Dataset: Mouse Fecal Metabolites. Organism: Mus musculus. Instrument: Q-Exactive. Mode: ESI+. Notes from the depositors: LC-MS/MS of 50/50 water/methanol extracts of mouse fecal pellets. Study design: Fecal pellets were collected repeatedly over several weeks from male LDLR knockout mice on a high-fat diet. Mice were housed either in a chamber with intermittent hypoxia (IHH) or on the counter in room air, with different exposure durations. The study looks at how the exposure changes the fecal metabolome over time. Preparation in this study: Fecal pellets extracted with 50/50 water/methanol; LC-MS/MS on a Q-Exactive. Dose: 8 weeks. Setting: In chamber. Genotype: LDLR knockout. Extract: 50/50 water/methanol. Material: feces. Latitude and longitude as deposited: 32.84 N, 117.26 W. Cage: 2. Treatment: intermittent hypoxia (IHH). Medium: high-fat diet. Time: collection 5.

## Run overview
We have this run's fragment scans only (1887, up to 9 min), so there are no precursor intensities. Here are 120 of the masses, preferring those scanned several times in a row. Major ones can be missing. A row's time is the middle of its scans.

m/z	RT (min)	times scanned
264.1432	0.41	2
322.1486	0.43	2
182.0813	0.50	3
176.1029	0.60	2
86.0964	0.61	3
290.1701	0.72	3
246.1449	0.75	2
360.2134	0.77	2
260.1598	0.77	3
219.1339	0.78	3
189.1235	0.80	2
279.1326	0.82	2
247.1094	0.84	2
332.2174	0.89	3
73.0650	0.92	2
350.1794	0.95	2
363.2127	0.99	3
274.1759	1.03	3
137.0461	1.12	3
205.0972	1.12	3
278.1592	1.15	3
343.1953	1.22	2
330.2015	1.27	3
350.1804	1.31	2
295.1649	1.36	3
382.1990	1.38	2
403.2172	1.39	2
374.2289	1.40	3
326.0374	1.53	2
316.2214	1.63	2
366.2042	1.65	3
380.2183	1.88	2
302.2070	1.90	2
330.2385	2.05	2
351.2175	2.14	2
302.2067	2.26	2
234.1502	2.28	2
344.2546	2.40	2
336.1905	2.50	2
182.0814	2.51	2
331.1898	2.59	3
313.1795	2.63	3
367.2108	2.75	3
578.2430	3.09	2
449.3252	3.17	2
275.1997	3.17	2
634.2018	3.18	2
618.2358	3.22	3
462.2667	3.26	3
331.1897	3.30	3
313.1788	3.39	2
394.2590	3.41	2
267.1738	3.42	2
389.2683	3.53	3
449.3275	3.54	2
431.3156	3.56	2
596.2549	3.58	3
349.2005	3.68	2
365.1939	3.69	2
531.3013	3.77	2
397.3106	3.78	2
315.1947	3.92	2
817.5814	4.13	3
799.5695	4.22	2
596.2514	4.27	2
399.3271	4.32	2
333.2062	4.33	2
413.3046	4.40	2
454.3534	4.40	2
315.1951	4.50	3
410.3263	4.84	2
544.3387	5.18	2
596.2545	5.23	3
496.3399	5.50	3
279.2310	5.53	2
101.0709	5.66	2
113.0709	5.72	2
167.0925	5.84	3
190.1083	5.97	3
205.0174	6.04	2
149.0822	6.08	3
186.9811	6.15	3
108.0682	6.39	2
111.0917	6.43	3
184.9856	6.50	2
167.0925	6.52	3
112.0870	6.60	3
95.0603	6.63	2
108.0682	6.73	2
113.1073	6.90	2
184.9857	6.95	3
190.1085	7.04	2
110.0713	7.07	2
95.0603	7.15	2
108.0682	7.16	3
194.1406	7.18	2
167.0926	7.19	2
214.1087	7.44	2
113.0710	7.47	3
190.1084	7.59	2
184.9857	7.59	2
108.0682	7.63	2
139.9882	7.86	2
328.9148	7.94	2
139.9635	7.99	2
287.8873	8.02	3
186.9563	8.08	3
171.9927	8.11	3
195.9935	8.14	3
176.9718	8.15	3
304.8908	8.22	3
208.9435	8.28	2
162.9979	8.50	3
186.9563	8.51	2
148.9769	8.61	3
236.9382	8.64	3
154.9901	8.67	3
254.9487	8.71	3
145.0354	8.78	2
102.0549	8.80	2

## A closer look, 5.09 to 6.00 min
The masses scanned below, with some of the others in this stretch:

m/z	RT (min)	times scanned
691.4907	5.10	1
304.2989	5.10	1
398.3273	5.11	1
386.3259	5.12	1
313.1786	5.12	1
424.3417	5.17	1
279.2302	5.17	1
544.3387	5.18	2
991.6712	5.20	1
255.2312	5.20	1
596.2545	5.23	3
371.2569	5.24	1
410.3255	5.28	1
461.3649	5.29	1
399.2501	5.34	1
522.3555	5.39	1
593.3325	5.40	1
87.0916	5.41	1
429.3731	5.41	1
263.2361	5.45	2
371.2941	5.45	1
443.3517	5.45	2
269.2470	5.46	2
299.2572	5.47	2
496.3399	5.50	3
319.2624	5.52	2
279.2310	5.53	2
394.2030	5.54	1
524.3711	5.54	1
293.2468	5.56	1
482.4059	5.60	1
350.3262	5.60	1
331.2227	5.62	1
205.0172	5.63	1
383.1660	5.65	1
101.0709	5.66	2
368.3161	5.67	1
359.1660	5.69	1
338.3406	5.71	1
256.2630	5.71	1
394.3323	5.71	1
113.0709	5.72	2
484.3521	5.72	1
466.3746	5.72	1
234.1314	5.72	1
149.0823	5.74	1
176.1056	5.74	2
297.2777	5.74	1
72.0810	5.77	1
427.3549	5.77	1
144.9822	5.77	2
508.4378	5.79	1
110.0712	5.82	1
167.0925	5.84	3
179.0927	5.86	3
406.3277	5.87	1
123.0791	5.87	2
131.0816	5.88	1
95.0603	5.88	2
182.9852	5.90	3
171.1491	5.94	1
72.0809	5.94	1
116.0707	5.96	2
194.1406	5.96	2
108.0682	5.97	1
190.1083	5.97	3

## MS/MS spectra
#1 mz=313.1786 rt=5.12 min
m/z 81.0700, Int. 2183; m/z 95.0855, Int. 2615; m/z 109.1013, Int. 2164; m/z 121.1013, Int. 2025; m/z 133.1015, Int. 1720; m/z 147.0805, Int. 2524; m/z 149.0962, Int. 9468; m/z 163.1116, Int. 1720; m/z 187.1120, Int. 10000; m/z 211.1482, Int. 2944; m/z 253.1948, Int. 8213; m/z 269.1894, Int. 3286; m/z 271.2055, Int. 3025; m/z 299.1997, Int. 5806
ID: Ion formula probably C18H26NaO3+. This ion alone may not settle the call.
Peak formulas, by exact mass:
- 269.1894 C17H26NaO+ loss of CO2
- 211.1482 C16H19+
- 187.1120 C13H15O+
- 163.1116 C11H15O+
- 149.0962 C10H13O+
- 147.0805 C10H11O+
- 133.1015 C10H13+
- 121.1013 C9H13+
- 109.1013 C8H13+
- 95.0855 C7H11+
- 81.0700 C6H9+

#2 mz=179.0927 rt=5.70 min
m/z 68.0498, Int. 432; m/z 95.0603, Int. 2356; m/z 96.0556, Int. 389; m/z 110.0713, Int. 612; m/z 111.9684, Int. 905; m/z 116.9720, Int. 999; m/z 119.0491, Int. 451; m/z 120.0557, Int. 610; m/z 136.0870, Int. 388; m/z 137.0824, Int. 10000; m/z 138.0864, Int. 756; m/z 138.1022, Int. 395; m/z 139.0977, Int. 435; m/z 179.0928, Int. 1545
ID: C8H11N4O+; most likely C8H10N4O as [M+H]+. No structure assigned.
Peak formulas, by exact mass:
- 179.0928 precursor
- 137.0824 C6H9N4+ loss of C2H2O
- 120.0557 C6H6N3+ loss of C2H5NO
- 110.0713 C5H8N3+ loss of C3H3NO
- 95.0603 C5H7N2+ loss of C3H4N2O
- 68.0498 C4H6N+

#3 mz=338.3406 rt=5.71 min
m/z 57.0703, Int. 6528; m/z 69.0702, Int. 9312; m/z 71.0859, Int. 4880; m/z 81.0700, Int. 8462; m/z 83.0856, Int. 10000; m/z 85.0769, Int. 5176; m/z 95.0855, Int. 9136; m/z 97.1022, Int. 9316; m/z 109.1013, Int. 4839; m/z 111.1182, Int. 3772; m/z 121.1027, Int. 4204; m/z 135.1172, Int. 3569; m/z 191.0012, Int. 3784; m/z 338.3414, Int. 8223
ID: C22H44NO+; most likely C22H43NO as [M+H]+. No structure assigned. Class: Fatty Acyls.
Peak formulas, by exact mass:
- 338.3414 precursor
- 135.1172 C10H15+
- 109.1013 C8H13+
- 97.1022 C7H13+
- 95.0855 C7H11+
- 83.0856 C6H11+
- 81.0700 C6H9+
- 71.0859 C5H11+
- 69.0702 C5H9+
- 57.0703 C4H9+

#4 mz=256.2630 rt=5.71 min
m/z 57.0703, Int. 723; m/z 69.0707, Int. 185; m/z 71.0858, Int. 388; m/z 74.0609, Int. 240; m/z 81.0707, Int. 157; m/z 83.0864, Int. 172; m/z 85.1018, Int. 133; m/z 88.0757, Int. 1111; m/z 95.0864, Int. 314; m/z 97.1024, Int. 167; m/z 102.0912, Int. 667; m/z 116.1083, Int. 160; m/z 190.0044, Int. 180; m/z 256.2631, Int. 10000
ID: [M+H]+ of C16H33NO; probably Palmitamide, CCCCCCCCCCCCCCCC(N)=O or a near isomer. Class: Fatty Acyls.
Peak formulas, by exact mass:
- 256.2631 precursor
- 102.0912 C5H12NO+
- 95.0864 C7H11+
- 88.0757 C4H10NO+
- 85.1018 C6H13+
- 83.0864 C6H11+
- 81.0707 C6H9+
- 74.0609 C3H8NO+
- 71.0858 C5H11+
- 69.0707 C5H9+
- 57.0703 C4H9+

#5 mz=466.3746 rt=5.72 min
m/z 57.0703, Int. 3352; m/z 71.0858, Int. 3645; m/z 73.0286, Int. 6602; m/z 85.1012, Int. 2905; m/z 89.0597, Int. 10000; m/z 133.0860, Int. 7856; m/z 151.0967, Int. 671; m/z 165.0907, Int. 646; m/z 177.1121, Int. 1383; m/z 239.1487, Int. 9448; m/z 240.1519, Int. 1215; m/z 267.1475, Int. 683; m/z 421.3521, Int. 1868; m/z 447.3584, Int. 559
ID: C24H52NO7+; most likely C24H48O7 as [M+NH4]+. No structure assigned. This scan alone may not settle the call.
Chance of each structure for C24H48O7 [M+NH4]+:
- CCCCCCCCCCCCCC(=O)OCCOCCOCCOCCOCCO, p=0.06
- CCCCCCCCCCCCCOCCOCCOCCOCCOCCOC=O (in silico), p=0.05
- CCCCCCCCCCCCOCCOCCOCCOCCOCCOC(C)=O, p=0.03
- not listed, p=0.86
Peak formulas, by exact mass:
- 421.3521 C23H49O6+ loss of CH3NO
- 239.1487 C10H23O6+
- 165.0907 C10H13O2+
- 151.0967 C6H15O4+
- 85.1012 C6H13+
- 73.0286 C3H5O2+
- 71.0858 C5H11+
- 57.0703 C4H9+

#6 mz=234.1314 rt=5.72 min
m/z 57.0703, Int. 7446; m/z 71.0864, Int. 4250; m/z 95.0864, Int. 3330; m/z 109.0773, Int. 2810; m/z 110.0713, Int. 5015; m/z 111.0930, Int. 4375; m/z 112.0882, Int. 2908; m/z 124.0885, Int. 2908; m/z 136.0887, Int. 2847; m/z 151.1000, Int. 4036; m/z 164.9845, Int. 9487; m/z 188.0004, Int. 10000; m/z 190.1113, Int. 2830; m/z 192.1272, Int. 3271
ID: By mass alone: 95.0864 C7H11+, 71.0864 C5H11+, 57.0703 C4H9+. No formula scored well. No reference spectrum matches.

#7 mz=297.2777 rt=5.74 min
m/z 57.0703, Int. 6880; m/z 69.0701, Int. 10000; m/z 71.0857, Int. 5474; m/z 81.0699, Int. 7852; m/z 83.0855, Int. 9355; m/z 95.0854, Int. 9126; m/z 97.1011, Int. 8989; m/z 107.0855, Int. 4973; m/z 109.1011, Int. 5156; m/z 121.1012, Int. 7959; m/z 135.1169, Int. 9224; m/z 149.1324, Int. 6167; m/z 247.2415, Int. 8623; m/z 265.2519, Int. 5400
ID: A weak lead: FA 18:1 methyl ester, C19H36O2, [M+H]+.
Peak formulas, by exact mass:
- 265.2519 C18H33O+ loss of CH4O
- 247.2415 C18H31+
- 149.1324 C11H17+
- 135.1169 C10H15+
- 121.1012 C9H13+
- 109.1011 C8H13+
- 107.0855 C8H11+
- 97.1011 C7H13+
- 95.0854 C7H11+
- 83.0855 C6H11+
- 81.0699 C6H9+
- 71.0857 C5H11+
- 69.0701 C5H9+
- 57.0703 C4H9+

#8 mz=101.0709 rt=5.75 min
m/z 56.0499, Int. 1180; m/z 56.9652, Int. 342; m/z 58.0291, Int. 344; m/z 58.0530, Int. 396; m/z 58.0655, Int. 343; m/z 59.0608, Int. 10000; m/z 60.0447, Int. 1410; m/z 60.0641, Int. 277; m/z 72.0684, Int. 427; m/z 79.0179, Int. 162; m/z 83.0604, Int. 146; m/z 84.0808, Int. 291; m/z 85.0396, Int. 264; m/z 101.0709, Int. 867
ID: C4H9N2O+; most likely C4H8N2O as [M+H]+. No structure assigned.
Peak formulas, by exact mass:
- 101.0709 precursor
- 60.0447 C2H6NO+ loss of C2H3N
- 59.0608 C2H7N2+ loss of C2H2O
- 56.0499 C3H6N+ loss of CH3NO

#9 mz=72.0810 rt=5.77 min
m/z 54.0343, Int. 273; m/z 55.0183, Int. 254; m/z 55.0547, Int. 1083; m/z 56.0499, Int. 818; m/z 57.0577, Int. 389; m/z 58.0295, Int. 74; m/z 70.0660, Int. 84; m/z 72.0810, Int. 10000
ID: C4H10N+; most likely C4H9N as [M+H]+. No structure assigned.
Chance of each structure for C4H9N [M+H]+:
- Pyrrolidine, C1CCNC1, p=0.26
- 3-Buten-1-amine, C=CCCN, p=0.08
- cyclopropyl(methanidyl)azanium, [CH2-][NH2+]C1CC1, p=0.03
- not listed, p=0.63
Peak formulas, by exact mass:
- 72.0810 precursor
- 56.0499 C3H6N+ loss of CH4
- 55.0547 C4H7+ loss of NH3

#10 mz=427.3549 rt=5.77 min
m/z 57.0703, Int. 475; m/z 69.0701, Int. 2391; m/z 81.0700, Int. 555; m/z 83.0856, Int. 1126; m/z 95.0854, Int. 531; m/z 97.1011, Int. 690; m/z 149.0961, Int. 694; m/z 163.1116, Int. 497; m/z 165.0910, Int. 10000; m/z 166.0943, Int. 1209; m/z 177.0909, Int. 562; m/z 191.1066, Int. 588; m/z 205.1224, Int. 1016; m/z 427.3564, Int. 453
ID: C29H47O2+; most likely C29H46O2 as [M+H]+. No structure assigned. Class: Prenol lipids.
Chance of each structure for C29H46O2 [M+H]+:
- CC(C)=CCCC(C)=CCCC(C)CCCC1(C)CCc2c(C)c(O)c(C)c(C)c2O1, p=0.49
- not listed, p=0.51
Peak formulas, by exact mass:
- 427.3564 precursor
- 205.1224 C13H17O2+
- 191.1066 C12H15O2+
- 177.0909 C11H13O2+
- 165.0910 C10H13O2+
- 163.1116 C11H15O+
- 149.0961 C10H13O+
- 97.1011 C7H13+
- 95.0854 C7H11+
- 83.0856 C6H11+
- 81.0700 C6H9+
- 69.0701 C5H9+
- 57.0703 C4H9+

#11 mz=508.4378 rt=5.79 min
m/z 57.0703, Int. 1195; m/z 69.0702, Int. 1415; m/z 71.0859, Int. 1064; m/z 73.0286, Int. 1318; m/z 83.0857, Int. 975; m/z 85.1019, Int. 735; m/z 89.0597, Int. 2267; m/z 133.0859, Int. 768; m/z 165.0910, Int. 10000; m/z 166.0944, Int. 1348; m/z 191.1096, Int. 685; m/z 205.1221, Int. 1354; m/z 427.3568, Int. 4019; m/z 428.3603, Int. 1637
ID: Ion formula probably C31H58NO4+.
Peak formulas, by exact mass:
- 427.3568 C29H47O2+
- 205.1221 C13H17O2+
- 165.0910 C10H13O2+
- 85.1019 C6H13+
- 83.0857 C6H11+
- 73.0286 C3H5O2+
- 71.0859 C5H11+
- 69.0702 C5H9+
- 57.0703 C4H9+

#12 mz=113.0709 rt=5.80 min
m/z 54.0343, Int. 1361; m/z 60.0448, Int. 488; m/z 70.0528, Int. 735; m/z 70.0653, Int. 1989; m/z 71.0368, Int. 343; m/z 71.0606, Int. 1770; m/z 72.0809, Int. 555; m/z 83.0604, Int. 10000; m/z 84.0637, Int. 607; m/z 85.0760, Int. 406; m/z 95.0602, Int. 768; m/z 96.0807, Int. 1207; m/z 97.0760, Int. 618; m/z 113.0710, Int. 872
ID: C5H9N2O+; most likely C5H8N2O as [M+H]+. No structure assigned.
Peak formulas, by exact mass:
- 113.0710 precursor
- 95.0602 C5H7N2+ loss of H2O
- 85.0760 C4H9N2+ loss of CO
- 83.0604 C4H7N2+ loss of CH2O
- 71.0606 C3H7N2+ loss of C2H2O
- 70.0653 C4H8N+ loss of HNCO
- 60.0448 C2H6NO+ loss of C3H3N
- 54.0343 C3H4N+ loss of C2H5NO

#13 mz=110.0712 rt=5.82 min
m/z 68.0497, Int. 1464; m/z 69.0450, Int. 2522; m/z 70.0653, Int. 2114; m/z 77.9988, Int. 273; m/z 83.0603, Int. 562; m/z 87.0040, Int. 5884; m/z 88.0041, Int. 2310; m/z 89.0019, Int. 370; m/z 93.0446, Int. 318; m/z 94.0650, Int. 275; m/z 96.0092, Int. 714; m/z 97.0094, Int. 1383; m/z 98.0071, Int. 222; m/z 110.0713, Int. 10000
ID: Ion formula C5H8N3+; adduct and structure open. This scan alone may not settle the call.

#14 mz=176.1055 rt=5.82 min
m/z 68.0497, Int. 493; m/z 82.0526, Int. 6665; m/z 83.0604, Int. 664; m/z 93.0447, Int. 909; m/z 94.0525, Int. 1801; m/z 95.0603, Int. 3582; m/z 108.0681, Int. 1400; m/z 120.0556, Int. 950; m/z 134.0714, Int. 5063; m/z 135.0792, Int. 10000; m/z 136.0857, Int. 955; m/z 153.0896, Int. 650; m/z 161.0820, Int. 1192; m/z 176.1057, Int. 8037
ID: Ion formula probably C11H14NO+. The call may need more than this one scan.

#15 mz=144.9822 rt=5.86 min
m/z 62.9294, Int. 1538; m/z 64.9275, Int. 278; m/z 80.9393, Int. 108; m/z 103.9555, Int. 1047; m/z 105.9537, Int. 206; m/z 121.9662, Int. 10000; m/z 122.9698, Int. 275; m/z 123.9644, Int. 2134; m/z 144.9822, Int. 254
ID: Likely inorganic or metal-containing ion.

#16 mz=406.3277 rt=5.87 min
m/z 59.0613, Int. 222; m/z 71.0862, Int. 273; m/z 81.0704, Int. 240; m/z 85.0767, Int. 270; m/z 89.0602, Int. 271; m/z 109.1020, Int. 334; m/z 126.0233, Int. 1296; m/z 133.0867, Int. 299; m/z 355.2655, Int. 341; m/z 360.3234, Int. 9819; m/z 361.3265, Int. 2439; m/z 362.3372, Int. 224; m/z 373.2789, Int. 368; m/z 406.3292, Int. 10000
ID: C23H45NNaO3+; most likely C23H45NO3 as [M+Na]+. No structure assigned. This ion alone may not settle the call.
Peak formulas, by exact mass:
- 406.3292 precursor
- 360.3234 C22H43NNaO+ loss of CH2O2

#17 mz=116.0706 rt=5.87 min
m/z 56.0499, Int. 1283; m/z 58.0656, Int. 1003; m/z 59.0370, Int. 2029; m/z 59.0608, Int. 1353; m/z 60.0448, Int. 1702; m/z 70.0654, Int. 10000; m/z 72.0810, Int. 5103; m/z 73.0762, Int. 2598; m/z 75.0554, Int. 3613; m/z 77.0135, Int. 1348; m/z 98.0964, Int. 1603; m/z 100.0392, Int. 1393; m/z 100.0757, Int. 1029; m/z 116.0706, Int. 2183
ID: [M+H]+ of C5H9NO2, probably Proline, O=C(O)C1CCCN1. Class: Carboxylic acids and derivatives.
Chance of each structure for C5H9NO2 [M+H]+:
- Proline, O=C(O)C1CCCN1, p=0.71
- 2-(prop-1-enylamino)acetic acid, CC=CNCC(=O)O, p=0.05
- not listed, p=0.24
Peak formulas, by exact mass:
- 116.0706 precursor
- 100.0392 C4H6NO2+ loss of CH4
- 72.0810 C4H10N+ loss of CO2
- 70.0654 C4H8N+ pyrrolinium (proline/pyrrolidine immonium)
- 60.0448 C2H6NO+ loss of C3H4O
- 58.0656 C3H8N+ loss of C2H2O2
- 56.0499 C3H6N+ loss of C2H4O2

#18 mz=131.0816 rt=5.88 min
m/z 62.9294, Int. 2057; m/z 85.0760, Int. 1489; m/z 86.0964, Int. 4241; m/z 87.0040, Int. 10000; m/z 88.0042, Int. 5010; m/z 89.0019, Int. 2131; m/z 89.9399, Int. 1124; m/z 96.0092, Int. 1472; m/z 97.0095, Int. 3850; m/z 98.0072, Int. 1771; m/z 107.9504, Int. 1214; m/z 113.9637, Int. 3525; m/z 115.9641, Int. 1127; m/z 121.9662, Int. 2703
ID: Ion formula C5H11N2O2+; adduct and structure open. This scan alone may not settle the call. Some main peaks are unassigned, so the spectrum may be mixed.

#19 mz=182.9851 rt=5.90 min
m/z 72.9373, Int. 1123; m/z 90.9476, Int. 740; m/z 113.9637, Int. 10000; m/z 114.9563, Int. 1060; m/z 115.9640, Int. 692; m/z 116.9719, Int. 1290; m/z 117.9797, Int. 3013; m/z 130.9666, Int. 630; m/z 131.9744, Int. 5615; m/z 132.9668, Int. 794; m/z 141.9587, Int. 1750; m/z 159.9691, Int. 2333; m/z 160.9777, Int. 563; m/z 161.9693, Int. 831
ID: Likely inorganic or metal-containing ion.

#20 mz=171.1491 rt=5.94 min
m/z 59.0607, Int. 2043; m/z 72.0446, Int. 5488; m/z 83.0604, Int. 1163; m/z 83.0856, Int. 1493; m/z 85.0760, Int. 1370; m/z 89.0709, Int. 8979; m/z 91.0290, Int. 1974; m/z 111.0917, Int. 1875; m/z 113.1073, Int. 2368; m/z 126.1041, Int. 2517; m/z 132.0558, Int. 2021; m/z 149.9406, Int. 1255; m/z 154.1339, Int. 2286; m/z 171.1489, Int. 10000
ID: C9H19N2O+; most likely C9H18N2O as [M+H]+. No structure assigned.
Peak formulas, by exact mass:
- 171.1489 precursor
- 113.1073 C6H13N2+ loss of C3H6O
- 111.0917 C6H11N2+ loss of C3H8O
- 89.0709 C3H9N2O+ loss of C6H10
- 85.0760 C4H9N2+ loss of C5H10O
- 83.0856 C6H11+ loss of C3H8N2O
- 83.0604 C4H7N2+ loss of C5H12O
- 72.0446 C3H6NO+ loss of C6H13N
- 59.0607 C2H7N2+

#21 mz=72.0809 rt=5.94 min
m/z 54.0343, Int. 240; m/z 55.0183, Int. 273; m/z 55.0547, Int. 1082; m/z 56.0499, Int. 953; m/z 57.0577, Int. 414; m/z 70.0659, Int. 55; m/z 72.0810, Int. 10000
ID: C4H10N+; most likely C4H9N as [M+H]+. No structure assigned.
Chance of each structure for C4H9N [M+H]+:
- Pyrrolidine, C1CCNC1, p=0.26
- 3-Buten-1-amine, C=CCCN, p=0.08
- cyclopropyl(methanidyl)azanium, [CH2-][NH2+]C1CC1, p=0.03
- not listed, p=0.63
Peak formulas, by exact mass:
- 72.0810 precursor
- 56.0499 C3H6N+ loss of CH4
- 55.0547 C4H7+ loss of NH3

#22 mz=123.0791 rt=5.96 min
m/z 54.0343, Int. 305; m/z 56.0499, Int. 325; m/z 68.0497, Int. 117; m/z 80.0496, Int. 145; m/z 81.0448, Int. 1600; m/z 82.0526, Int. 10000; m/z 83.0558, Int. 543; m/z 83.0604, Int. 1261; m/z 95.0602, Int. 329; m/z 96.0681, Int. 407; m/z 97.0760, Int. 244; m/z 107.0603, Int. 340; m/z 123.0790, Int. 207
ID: By mass alone: 83.0604 C4H7N2+, 81.0448 C4H5N2+. No formula scored well. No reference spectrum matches.

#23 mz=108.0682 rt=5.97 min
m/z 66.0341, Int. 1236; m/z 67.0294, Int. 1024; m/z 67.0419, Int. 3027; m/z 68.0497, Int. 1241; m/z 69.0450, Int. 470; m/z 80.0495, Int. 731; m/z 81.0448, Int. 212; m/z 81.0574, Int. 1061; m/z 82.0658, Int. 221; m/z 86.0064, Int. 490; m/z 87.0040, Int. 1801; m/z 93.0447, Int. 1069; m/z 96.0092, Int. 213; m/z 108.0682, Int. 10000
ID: Mass differences fit HCN to 81.0574. By mass alone: 93.0447 C5H5N2+, 81.0448 C4H5N2+, 80.0495 C5H6N+, 69.0450 C3H5N2+, 68.0497 C4H6N+, 67.0294 C3H3N2+, 66.0341 C4H4N+. No formula scored well. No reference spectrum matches.

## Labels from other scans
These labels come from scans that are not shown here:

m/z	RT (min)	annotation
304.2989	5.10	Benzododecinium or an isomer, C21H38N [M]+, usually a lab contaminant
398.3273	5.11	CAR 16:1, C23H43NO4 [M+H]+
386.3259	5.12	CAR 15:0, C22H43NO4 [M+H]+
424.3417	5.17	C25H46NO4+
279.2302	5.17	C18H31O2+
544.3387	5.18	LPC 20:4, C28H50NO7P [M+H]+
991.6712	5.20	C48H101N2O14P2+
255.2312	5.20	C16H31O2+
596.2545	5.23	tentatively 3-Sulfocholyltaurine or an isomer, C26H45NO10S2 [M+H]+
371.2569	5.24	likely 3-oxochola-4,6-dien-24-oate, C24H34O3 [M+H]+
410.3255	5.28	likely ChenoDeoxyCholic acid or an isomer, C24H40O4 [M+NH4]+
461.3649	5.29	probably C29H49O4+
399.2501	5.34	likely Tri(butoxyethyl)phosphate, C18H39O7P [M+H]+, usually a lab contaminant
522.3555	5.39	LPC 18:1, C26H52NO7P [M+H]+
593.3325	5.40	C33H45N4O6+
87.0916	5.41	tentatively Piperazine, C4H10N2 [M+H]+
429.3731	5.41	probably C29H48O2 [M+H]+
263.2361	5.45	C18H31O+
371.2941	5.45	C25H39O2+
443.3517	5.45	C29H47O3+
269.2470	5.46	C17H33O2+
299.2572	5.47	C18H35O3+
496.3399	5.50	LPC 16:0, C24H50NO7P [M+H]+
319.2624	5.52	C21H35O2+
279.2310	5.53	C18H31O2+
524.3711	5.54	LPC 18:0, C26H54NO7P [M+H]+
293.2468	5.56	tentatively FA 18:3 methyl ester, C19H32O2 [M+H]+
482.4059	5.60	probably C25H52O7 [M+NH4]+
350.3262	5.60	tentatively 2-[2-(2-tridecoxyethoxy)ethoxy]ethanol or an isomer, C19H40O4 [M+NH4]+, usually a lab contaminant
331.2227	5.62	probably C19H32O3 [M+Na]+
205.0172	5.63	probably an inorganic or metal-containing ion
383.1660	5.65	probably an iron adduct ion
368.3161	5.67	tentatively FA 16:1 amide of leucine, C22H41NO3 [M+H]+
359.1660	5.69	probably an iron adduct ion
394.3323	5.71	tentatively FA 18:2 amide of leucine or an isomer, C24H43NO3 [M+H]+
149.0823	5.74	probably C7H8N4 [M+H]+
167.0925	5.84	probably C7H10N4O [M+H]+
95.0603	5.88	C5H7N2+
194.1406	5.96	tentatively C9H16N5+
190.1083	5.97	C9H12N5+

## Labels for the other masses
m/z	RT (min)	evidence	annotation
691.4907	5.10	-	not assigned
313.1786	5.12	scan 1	tentatively C18H26NaO3+
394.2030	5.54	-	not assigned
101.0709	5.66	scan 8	probably C4H8N2O [M+H]+
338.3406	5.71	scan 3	probably C22H43NO [M+H]+
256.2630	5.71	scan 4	likely Palmitamide or an isomer, C16H33NO [M+H]+, usually a lab contaminant
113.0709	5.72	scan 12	probably C5H8N2O [M+H]+
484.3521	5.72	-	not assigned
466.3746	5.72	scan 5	probably C24H48O7 [M+NH4]+
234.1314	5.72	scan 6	not assigned
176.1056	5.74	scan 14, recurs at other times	tentatively C11H14NO+ (perhaps background, or a peak's tail)
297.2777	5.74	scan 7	tentatively FA 18:1 methyl ester, C19H36O2 [M+H]+
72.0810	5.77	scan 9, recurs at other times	probably C4H9N [M+H]+ (perhaps background, or a peak's tail)
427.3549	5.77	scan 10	probably C29H46O2 [M+H]+
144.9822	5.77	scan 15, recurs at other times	probably an inorganic or metal-containing ion (perhaps background, or a peak's tail)
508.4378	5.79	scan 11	tentatively C31H58NO4+
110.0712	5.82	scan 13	probably C5H8N3+
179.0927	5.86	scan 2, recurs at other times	probably C8H10N4O [M+H]+ (perhaps background, or a peak's tail)
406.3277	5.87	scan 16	probably C23H45NO3 [M+Na]+
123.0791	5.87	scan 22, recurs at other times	not assigned (perhaps background, or a peak's tail)
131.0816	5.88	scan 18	probably C5H11N2O2+ (the spectrum may be mixed)
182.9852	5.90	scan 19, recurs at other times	probably an inorganic or metal-containing ion (perhaps background, or a peak's tail)
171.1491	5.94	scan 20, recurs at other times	probably C9H18N2O [M+H]+ (perhaps background, or a peak's tail)
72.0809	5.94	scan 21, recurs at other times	probably C4H9N [M+H]+ (perhaps background, or a peak's tail)
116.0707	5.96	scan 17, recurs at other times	likely Proline, C5H9NO2 [M+H]+ (perhaps background, or a peak's tail)
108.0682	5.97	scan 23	not assigned